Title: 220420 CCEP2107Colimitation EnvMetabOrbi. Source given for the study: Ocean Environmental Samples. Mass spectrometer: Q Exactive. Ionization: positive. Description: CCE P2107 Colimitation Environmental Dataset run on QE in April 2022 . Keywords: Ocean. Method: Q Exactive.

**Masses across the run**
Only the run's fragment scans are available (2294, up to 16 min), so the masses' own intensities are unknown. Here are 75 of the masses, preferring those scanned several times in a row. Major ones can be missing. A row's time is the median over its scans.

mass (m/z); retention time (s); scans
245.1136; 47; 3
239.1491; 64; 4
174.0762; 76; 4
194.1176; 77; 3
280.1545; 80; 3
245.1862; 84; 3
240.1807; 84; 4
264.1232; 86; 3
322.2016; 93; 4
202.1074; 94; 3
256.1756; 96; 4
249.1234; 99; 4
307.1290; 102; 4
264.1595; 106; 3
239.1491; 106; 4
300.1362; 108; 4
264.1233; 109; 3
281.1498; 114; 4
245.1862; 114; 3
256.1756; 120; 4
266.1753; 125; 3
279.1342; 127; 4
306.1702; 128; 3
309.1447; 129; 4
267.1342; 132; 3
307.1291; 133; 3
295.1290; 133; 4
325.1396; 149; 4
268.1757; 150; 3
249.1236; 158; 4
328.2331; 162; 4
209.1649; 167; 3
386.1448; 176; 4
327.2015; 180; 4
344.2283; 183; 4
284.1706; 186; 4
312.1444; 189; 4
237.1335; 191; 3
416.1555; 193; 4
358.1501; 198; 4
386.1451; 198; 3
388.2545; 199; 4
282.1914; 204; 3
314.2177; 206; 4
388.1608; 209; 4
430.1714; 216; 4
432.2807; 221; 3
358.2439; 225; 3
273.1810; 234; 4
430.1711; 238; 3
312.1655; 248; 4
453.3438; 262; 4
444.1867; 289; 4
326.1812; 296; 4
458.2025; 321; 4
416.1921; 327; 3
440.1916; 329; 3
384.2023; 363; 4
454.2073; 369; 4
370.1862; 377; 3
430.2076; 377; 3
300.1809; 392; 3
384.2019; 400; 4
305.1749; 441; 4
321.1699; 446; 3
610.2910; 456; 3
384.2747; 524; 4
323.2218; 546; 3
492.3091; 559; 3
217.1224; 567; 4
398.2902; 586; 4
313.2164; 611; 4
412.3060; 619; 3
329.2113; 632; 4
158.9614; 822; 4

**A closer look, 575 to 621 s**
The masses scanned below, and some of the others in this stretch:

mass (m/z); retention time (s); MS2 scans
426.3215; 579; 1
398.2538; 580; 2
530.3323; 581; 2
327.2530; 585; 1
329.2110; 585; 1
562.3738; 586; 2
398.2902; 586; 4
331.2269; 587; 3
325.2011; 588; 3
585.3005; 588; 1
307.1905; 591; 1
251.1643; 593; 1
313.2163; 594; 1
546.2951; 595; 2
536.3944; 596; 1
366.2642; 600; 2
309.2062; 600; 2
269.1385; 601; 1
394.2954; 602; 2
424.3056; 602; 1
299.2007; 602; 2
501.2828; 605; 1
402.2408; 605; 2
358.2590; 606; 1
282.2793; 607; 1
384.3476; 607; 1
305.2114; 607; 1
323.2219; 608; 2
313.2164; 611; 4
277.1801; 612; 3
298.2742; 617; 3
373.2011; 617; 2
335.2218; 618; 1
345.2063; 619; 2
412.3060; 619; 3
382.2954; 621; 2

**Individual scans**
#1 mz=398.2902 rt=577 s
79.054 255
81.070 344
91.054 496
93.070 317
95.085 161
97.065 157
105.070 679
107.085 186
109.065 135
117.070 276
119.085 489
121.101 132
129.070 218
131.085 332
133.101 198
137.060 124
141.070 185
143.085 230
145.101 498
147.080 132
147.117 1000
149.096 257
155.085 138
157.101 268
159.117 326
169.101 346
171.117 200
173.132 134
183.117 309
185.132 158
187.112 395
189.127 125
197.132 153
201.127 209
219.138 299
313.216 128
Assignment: The ion is C22H40NO5+.
Peaks: 313.216: C21H29O2+ | 201.127: C14H17O+ | 197.132: C15H17+ | 189.127: C13H17O+ | 187.112: C13H15O+ | 185.132: C14H17+ | 183.117: C14H15+ | 173.132: C13H17+ | 171.117: C13H15+ | 169.101: C13H13+ | 159.117: C12H15+ | 157.101: C12H13+ | 155.085: C12H11+ | 149.096: C10H13O+ | 147.117: C11H15+ | 147.080: C10H11O+ | 145.101: C11H13+ | 143.085: C11H11+ | 141.070: C11H9+ | 137.060: C8H9O2+ | 133.101: C10H13+ | 131.085: C10H11+ | 129.070: C10H9+ | 121.101: C9H13+ | 119.085: C9H11+ | 117.070: C9H9+ | 109.065: C7H9O+ | 107.085: C8H11+ | 105.070: C8H9+ | 97.065: C6H9O+ | 95.085: C7H11+ | 93.070: C7H9+ | 91.054: C7H7+ | 81.070: C6H9+ | 79.054: C6H7+

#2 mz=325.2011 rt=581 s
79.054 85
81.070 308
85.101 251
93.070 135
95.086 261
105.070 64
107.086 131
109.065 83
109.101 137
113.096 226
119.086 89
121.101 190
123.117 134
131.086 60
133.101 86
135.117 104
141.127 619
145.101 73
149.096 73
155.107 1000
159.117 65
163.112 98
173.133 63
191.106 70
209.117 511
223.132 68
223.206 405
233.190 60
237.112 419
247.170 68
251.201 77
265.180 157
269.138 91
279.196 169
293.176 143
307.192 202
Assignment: The ion is C18H29O5+.
Peaks: 307.192: C18H27O4+ (loss of H2O) | 293.176: C17H25O4+ (loss of CH4O) | 279.196: C17H27O3+ (loss of CH2O2) | 269.138: C14H21O5+ (loss of C4H8) | 265.180: C16H25O3+ (loss of C2H4O2) | 251.201: C16H27O2+ (loss of C2H2O3) | 247.170: C16H23O2+ (loss of C2H6O3) | 237.112: C13H17O4+ (loss of C5H12O) | 233.190: C16H25O+ (loss of C2H4O4) | 223.206: C15H27O+ | 209.117: C12H17O3+ | 191.106: C12H15O2+ | 173.133: C13H17+ | 163.112: C11H15O+ | 159.117: C12H15+ | 155.107: C9H15O2+ | 149.096: C10H13O+ | 145.101: C11H13+ | 141.127: C9H17O+ | 135.117: C10H15+ | 133.101: C10H13+ | 131.086: C10H11+ | 123.117: C9H15+ | 121.101: C9H13+ | 119.086: C9H11+ | 113.096: C7H13O+ | 109.101: C8H13+ | 109.065: C7H9O+ | 107.086: C8H11+ | 105.070: C8H9+ | 95.086: C7H11+ | 93.070: C7H9+ | 85.101: C6H13+ | 81.070: C6H9+ | 79.054: C6H7+

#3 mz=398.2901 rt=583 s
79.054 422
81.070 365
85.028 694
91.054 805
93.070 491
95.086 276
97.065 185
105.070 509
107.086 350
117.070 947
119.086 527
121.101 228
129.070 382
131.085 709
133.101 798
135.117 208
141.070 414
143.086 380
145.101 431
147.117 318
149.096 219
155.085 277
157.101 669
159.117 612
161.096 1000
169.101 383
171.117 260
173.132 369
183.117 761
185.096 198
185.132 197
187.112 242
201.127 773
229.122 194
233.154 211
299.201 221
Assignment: The ion is C22H40NO5+.
Peaks: 299.201: C20H27O2+ | 201.127: C14H17O+ | 187.112: C13H15O+ | 185.132: C14H17+ | 185.096: C13H13O+ | 183.117: C14H15+ | 173.132: C13H17+ | 171.117: C13H15+ | 169.101: C13H13+ | 161.096: C11H13O+ | 159.117: C12H15+ | 157.101: C12H13+ | 155.085: C12H11+ | 149.096: C10H13O+ | 147.117: C11H15+ | 145.101: C11H13+ | 143.086: C11H11+ | 141.070: C11H9+ | 135.117: C10H15+ | 133.101: C10H13+ | 131.085: C10H11+ | 129.070: C10H9+ | 121.101: C9H13+ | 119.086: C9H11+ | 117.070: C9H9+ | 107.086: C8H11+ | 105.070: C8H9+ | 97.065: C6H9O+ | 95.086: C7H11+ | 93.070: C7H9+ | 91.054: C7H7+ | 85.028: C4H5O2+ | 81.070: C6H9+ | 79.054: C6H7+

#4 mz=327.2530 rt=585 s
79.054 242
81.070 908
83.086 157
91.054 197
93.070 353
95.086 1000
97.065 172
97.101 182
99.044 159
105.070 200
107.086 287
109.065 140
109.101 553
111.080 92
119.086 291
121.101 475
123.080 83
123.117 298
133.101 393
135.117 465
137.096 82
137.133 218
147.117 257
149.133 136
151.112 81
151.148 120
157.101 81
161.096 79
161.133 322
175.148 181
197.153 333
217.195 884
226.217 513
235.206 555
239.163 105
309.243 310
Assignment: Tentatively the lipid MG 16:2 (C19H34O4, [M+H]+).
Peaks: 309.243: C19H33O3+ (loss of H2O) | 235.206: C16H27O+ (loss of C3H8O3) | 217.195: C16H25+ | 197.153: C12H21O2+ | 175.148: C13H19+ | 161.133: C12H17+ | 161.096: C11H13O+ | 157.101: C12H13+ | 151.148: C11H19+ | 151.112: C10H15O+ | 149.133: C11H17+ | 147.117: C11H15+ | 137.133: C10H17+ | 137.096: C9H13O+ | 135.117: C10H15+ | 133.101: C10H13+ | 123.117: C9H15+ | 123.080: C8H11O+ | 121.101: C9H13+ | 119.086: C9H11+ | 111.080: C7H11O+ | 109.101: C8H13+ | 109.065: C7H9O+ | 107.086: C8H11+ | 105.070: C8H9+ | 99.044: C5H7O2+ | 97.101: C7H13+ | 97.065: C6H9O+ | 95.086: C7H11+ | 93.070: C7H9+ | 91.054: C7H7+ | 83.086: C6H11+ | 81.070: C6H9+ | 79.054: C6H7+

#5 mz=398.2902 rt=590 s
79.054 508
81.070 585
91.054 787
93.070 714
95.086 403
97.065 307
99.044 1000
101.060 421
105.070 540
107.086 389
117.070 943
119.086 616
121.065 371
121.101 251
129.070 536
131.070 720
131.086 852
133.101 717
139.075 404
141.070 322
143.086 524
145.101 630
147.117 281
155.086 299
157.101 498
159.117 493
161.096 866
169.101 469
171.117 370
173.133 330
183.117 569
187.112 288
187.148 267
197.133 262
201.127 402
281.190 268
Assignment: The ion is C22H40NO5+.
Peaks: 281.190: C20H25O+ | 201.127: C14H17O+ | 197.133: C15H17+ | 187.148: C14H19+ | 187.112: C13H15O+ | 183.117: C14H15+ | 173.133: C13H17+ | 171.117: C13H15+ | 169.101: C13H13+ | 161.096: C11H13O+ | 159.117: C12H15+ | 157.101: C12H13+ | 155.086: C12H11+ | 147.117: C11H15+ | 145.101: C11H13+ | 143.086: C11H11+ | 141.070: C11H9+ | 139.075: C8H11O2+ | 133.101: C10H13+ | 131.086: C10H11+ | 131.070: C6H11O3+ | 129.070: C10H9+ | 121.101: C9H13+ | 121.065: C8H9O+ | 119.086: C9H11+ | 117.070: C9H9+ | 107.086: C8H11+ | 105.070: C8H9+ | 101.060: C5H9O2+ | 99.044: C5H7O2+ | 97.065: C6H9O+ | 95.086: C7H11+ | 93.070: C7H9+ | 91.054: C7H7+ | 81.070: C6H9+ | 79.054: C6H7+

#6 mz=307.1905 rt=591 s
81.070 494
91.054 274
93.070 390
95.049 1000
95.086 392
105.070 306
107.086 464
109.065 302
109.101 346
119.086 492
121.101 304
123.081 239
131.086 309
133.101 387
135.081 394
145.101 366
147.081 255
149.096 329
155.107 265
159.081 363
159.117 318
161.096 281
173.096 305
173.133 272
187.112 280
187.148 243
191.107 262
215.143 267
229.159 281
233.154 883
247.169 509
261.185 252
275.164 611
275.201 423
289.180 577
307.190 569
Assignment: The ion is C18H27O4+.
Peaks: 307.190: C18H27O4+ precursor | 289.180: C18H25O3+ (loss of H2O) | 275.164: C17H23O3+ (loss of CH4O) | 261.185: C17H25O2+ (loss of CH2O2) | 247.169: C16H23O2+ (loss of C2H4O2) | 233.154: C15H21O2+ (loss of C3H6O2) | 229.159: C16H21O+ (loss of C2H6O3) | 215.143: C15H19O+ (loss of C3H8O3) | 191.107: C12H15O2+ | 187.148: C14H19+ | 187.112: C13H15O+ | 173.133: C13H17+ | 173.096: C12H13O+ | 161.096: C11H13O+ | 159.117: C12H15+ | 159.081: C11H11O+ | 155.107: C9H15O2+ | 149.096: C10H13O+ | 147.081: C10H11O+ | 145.101: C11H13+ | 135.081: C9H11O+ | 133.101: C10H13+ | 131.086: C10H11+ | 123.081: C8H11O+ | 121.101: C9H13+ | 119.086: C9H11+ | 109.101: C8H13+ | 109.065: C7H9O+ | 107.086: C8H11+ | 105.070: C8H9+ | 95.086: C7H11+ | 95.049: C6H7O+ | 93.070: C7H9+ | 91.054: C7H7+ | 81.070: C6H9+

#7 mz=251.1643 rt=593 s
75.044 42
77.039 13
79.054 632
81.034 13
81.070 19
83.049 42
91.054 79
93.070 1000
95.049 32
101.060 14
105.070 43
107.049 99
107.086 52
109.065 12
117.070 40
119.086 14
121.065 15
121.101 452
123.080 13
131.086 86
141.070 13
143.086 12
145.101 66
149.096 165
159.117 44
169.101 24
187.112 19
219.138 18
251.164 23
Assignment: The ion is C15H23O3+.
Peaks: 251.164: C15H23O3+ precursor | 159.117: C12H15+ (loss of C3H8O3) | 149.096: C10H13O+ | 145.101: C11H13+ | 131.086: C10H11+ | 121.101: C9H13+ | 117.070: C9H9+ | 107.086: C8H11+ | 107.049: C7H7O+ | 105.070: C8H9+ | 93.070: C7H9+ | 91.054: C7H7+ | 83.049: C5H7O+ | 79.054: C6H7+ | 75.044: C3H7O2+

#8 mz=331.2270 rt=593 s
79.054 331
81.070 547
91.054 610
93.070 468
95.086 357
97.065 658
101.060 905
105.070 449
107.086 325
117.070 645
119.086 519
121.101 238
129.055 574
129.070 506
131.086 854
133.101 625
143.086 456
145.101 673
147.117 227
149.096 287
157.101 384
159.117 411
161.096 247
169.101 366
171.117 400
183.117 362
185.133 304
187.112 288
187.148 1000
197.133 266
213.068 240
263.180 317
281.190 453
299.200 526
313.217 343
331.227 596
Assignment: The ion is C21H31O3+.
Peaks: 331.227: C21H31O3+ precursor | 313.217: C21H29O2+ (loss of H2O) | 299.200: C20H27O2+ (loss of CH4O) | 281.190: C20H25O+ | 263.180: C20H23+ | 197.133: C15H17+ | 187.148: C14H19+ | 187.112: C13H15O+ | 185.133: C14H17+ | 183.117: C14H15+ | 171.117: C13H15+ | 169.101: C13H13+ | 161.096: C11H13O+ | 159.117: C12H15+ | 157.101: C12H13+ | 149.096: C10H13O+ | 147.117: C11H15+ | 145.101: C11H13+ | 143.086: C11H11+ | 133.101: C10H13+ | 131.086: C10H11+ | 129.070: C10H9+ | 129.055: C6H9O3+ | 121.101: C9H13+ | 119.086: C9H11+ | 117.070: C9H9+ | 107.086: C8H11+ | 105.070: C8H9+ | 101.060: C5H9O2+ | 97.065: C6H9O+ | 95.086: C7H11+ | 93.070: C7H9+ | 91.054: C7H7+ | 81.070: C6H9+ | 79.054: C6H7+

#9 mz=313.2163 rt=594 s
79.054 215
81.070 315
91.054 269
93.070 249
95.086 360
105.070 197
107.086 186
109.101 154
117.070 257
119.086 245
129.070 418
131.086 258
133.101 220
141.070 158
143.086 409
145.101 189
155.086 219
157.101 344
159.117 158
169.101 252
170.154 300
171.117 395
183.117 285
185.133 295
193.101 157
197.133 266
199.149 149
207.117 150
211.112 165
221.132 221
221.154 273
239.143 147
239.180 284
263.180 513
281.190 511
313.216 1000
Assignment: The ion is C21H29O2+.
Peaks: 313.216: C21H29O2+ precursor | 281.190: C20H25O+ (loss of CH4O) | 263.180: C20H23+ | 239.180: C18H23+ (loss of C3H6O2) | 239.143: C17H19O+ (loss of C4H10O) | 221.154: C14H21O2+ (loss of C7H8) | 211.112: C15H15O+ | 199.149: C15H19+ | 197.133: C15H17+ | 185.133: C14H17+ | 183.117: C14H15+ | 171.117: C13H15+ | 169.101: C13H13+ | 159.117: C12H15+ | 157.101: C12H13+ | 155.086: C12H11+ | 145.101: C11H13+ | 143.086: C11H11+ | 141.070: C11H9+ | 133.101: C10H13+ | 131.086: C10H11+ | 129.070: C10H9+ | 119.086: C9H11+ | 117.070: C9H9+ | 109.101: C8H13+ | 107.086: C8H11+ | 105.070: C8H9+ | 95.086: C7H11+ | 93.070: C7H9+ | 91.054: C7H7+ | 81.070: C6H9+ | 79.054: C6H7+

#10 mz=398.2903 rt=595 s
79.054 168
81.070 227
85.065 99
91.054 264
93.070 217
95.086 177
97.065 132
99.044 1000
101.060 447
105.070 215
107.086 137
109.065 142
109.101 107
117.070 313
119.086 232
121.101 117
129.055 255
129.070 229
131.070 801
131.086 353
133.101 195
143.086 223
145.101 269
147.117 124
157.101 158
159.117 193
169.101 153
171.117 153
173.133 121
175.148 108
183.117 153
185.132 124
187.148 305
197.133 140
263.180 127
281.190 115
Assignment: Likely formula C22H36O5 ([M+NH4]+, ion C22H40NO5+). Class: Fatty Acyls.
Peaks: 281.190: C20H25O+ | 197.133: C15H17+ | 187.148: C14H19+ | 185.132: C14H17+ | 183.117: C14H15+ | 175.148: C13H19+ | 173.133: C13H17+ | 171.117: C13H15+ | 169.101: C13H13+ | 159.117: C12H15+ | 157.101: C12H13+ | 147.117: C11H15+ | 145.101: C11H13+ | 143.086: C11H11+ | 133.101: C10H13+ | 131.086: C10H11+ | 131.070: C6H11O3+ | 129.070: C10H9+ | 129.055: C6H9O3+ | 121.101: C9H13+ | 119.086: C9H11+ | 117.070: C9H9+ | 109.101: C8H13+ | 109.065: C7H9O+ | 107.086: C8H11+ | 105.070: C8H9+ | 101.060: C5H9O2+ | 99.044: C5H7O2+ | 97.065: C6H9O+ | 95.086: C7H11+ | 93.070: C7H9+ | 91.054: C7H7+ | 85.065: C5H9O+ | 81.070: C6H9+ | 79.054: C6H7+

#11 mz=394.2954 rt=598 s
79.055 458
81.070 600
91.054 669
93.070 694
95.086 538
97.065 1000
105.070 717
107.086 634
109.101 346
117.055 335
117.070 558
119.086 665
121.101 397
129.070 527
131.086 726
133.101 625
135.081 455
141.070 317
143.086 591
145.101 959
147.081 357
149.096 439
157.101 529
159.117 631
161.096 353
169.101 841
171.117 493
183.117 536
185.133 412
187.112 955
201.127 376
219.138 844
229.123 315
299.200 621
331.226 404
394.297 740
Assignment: The ion is C23H40NO4+.
Peaks: 394.297: C23H40NO4+ precursor | 331.226: C21H31O3+ | 299.200: C20H27O2+ | 219.138: C14H19O2+ | 201.127: C14H17O+ | 187.112: C13H15O+ | 185.133: C14H17+ | 183.117: C14H15+ | 171.117: C13H15+ | 169.101: C13H13+ | 161.096: C11H13O+ | 159.117: C12H15+ | 157.101: C12H13+ | 149.096: C10H13O+ | 147.081: C10H11O+ | 145.101: C11H13+ | 143.086: C11H11+ | 141.070: C11H9+ | 135.081: C9H11O+ | 133.101: C10H13+ | 131.086: C10H11+ | 129.070: C10H9+ | 121.101: C9H13+ | 119.086: C9H11+ | 117.070: C9H9+ | 117.055: C5H9O3+ | 109.101: C8H13+ | 107.086: C8H11+ | 105.070: C8H9+ | 97.065: C6H9O+ | 95.086: C7H11+ | 93.070: C7H9+ | 91.054: C7H7+ | 81.070: C6H9+ | 79.055: C6H7+

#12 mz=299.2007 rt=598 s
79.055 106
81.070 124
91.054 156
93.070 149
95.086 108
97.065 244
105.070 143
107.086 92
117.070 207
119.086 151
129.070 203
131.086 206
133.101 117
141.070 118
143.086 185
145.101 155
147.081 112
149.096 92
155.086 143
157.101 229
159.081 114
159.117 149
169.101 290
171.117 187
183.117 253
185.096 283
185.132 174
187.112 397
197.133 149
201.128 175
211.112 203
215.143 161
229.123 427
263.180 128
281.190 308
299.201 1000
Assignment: The ion is C20H27O2+.
Peaks: 299.201: C20H27O2+ precursor | 281.190: C20H25O+ (loss of H2O) | 263.180: C20H23+ (loss of 2 H2O) | 229.123: C15H17O2+ (loss of C5H10) | 215.143: C15H19O+ (loss of C5H8O) | 211.112: C15H15O+ (loss of C5H12O) | 201.128: C14H17O+ (loss of C6H10O) | 197.133: C15H17+ | 187.112: C13H15O+ | 185.132: C14H17+ | 185.096: C13H13O+ | 183.117: C14H15+ | 171.117: C13H15+ | 169.101: C13H13+ | 159.117: C12H15+ | 159.081: C11H11O+ | 157.101: C12H13+ | 155.086: C12H11+ | 149.096: C10H13O+ | 147.081: C10H11O+ | 145.101: C11H13+ | 143.086: C11H11+ | 141.070: C11H9+ | 133.101: C10H13+ | 131.086: C10H11+ | 129.070: C10H9+ | 119.086: C9H11+ | 117.070: C9H9+ | 107.086: C8H11+ | 105.070: C8H9+ | 97.065: C6H9O+ | 95.086: C7H11+ | 93.070: C7H9+ | 91.054: C7H7+ | 81.070: C6H9+ | 79.055: C6H7+

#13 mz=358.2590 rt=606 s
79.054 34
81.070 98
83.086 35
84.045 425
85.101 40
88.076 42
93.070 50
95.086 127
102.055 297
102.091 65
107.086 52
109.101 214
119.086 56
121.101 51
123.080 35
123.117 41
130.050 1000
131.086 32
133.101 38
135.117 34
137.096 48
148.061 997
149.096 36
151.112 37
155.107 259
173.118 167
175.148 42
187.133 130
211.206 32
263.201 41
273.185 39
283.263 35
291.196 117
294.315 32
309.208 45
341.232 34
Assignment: [M+H]+ of C19H35NO5; probably 2-(tetradecanoylamino)pentanedioic acid, CCCCCCCCCCCCCC(=O)NC(CCC(=O)O)C(=O)O or a near isomer. Class: Carboxylic acids and derivatives.
Peaks: 291.196: C18H27O3+ | 263.201: C17H27O2+ | 187.133: C10H19O3+ | 175.148: C13H19+ | 173.118: C9H17O3+ | 155.107: C9H15O2+ | 148.061: C5H10NO4+ | 137.096: C9H13O+ | 130.050: C5H8NO3+ | 123.117: C9H15+ | 121.101: C9H13+ | 119.086: C9H11+ | 109.101: C8H13+ | 107.086: C8H11+ | 102.091: C5H12NO+ | 102.055: C4H8NO2+ | 95.086: C7H11+ | 93.070: C7H9+ | 88.076: C4H10NO+ | 84.045: C4H6NO+ | 81.070: C6H9+

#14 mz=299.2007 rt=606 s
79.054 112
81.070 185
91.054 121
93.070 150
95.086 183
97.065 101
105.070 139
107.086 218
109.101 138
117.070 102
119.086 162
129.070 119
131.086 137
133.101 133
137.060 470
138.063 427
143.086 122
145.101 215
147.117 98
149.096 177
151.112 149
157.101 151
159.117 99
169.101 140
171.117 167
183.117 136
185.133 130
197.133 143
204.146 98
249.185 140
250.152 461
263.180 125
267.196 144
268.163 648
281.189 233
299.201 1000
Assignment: The ion is C20H27O2+.
Peaks: 299.201: C20H27O2+ precursor | 263.180: C20H23+ (loss of 2 H2O) | 249.185: C16H25O2+ (loss of C4H2) | 197.133: C15H17+ | 185.133: C14H17+ | 183.117: C14H15+ | 171.117: C13H15+ | 169.101: C13H13+ | 159.117: C12H15+ | 157.101: C12H13+ | 151.112: C10H15O+ | 149.096: C10H13O+ | 147.117: C11H15+ | 145.101: C11H13+ | 143.086: C11H11+ | 137.060: C8H9O2+ | 133.101: C10H13+ | 131.086: C10H11+ | 129.070: C10H9+ | 119.086: C9H11+ | 117.070: C9H9+ | 109.101: C8H13+ | 107.086: C8H11+ | 105.070: C8H9+ | 97.065: C6H9O+ | 95.086: C7H11+ | 93.070: C7H9+ | 91.054: C7H7+ | 81.070: C6H9+ | 79.054: C6H7+

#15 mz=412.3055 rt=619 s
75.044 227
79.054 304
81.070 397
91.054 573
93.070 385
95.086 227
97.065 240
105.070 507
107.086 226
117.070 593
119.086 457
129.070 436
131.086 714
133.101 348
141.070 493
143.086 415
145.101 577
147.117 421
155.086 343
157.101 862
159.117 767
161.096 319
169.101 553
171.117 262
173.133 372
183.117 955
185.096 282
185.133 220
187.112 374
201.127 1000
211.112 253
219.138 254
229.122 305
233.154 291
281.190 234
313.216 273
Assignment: Likely formula C23H38O5 ([M+NH4]+, ion C23H42NO5+).
Peaks: 313.216: C21H29O2+ | 281.190: C20H25O+ | 219.138: C14H19O2+ | 211.112: C15H15O+ | 201.127: C14H17O+ | 187.112: C13H15O+ | 185.133: C14H17+ | 185.096: C13H13O+ | 183.117: C14H15+ | 173.133: C13H17+ | 171.117: C13H15+ | 169.101: C13H13+ | 161.096: C11H13O+ | 159.117: C12H15+ | 157.101: C12H13+ | 155.086: C12H11+ | 147.117: C11H15+ | 145.101: C11H13+ | 143.086: C11H11+ | 141.070: C11H9+ | 133.101: C10H13+ | 131.086: C10H11+ | 129.070: C10H9+ | 119.086: C9H11+ | 117.070: C9H9+ | 107.086: C8H11+ | 105.070: C8H9+ | 97.065: C6H9O+ | 95.086: C7H11+ | 93.070: C7H9+ | 91.054: C7H7+ | 81.070: C6H9+ | 79.054: C6H7+ | 75.044: C3H7O2+

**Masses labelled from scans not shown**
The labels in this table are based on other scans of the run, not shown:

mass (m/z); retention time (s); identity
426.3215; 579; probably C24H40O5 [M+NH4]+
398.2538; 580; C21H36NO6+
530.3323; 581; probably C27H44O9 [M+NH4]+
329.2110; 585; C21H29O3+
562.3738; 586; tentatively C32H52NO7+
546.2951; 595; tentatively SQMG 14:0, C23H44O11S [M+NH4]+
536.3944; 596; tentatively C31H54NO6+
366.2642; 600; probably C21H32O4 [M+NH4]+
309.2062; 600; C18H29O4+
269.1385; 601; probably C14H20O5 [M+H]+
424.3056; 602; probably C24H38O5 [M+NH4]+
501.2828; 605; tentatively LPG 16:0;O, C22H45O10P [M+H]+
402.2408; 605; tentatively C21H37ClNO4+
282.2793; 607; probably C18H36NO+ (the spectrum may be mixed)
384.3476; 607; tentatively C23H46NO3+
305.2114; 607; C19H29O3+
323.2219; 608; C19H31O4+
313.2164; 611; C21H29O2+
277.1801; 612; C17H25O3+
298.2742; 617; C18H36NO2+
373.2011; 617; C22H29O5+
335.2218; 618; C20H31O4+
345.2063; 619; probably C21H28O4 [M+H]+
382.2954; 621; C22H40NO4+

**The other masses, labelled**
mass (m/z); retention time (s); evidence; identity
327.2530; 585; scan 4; tentatively MG 16:2, C19H34O4 [M+H]+
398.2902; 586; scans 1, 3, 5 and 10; probably C22H36O5 [M+NH4]+
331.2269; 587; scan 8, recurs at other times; C21H31O3+ (perhaps background, or a peak's tail)
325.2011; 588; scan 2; C18H29O5+
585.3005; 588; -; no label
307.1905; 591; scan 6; C18H27O4+
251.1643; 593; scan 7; C15H23O3+
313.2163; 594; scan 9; C21H29O2+
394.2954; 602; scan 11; C23H40NO4+
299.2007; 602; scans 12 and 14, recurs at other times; C20H27O2+ (perhaps background, or a peak's tail)
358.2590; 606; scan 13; likely 2-(tetradecanoylamino)pentanedioic acid or an isomer, C19H35NO5 [M+H]+
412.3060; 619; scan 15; probably C23H38O5 [M+NH4]+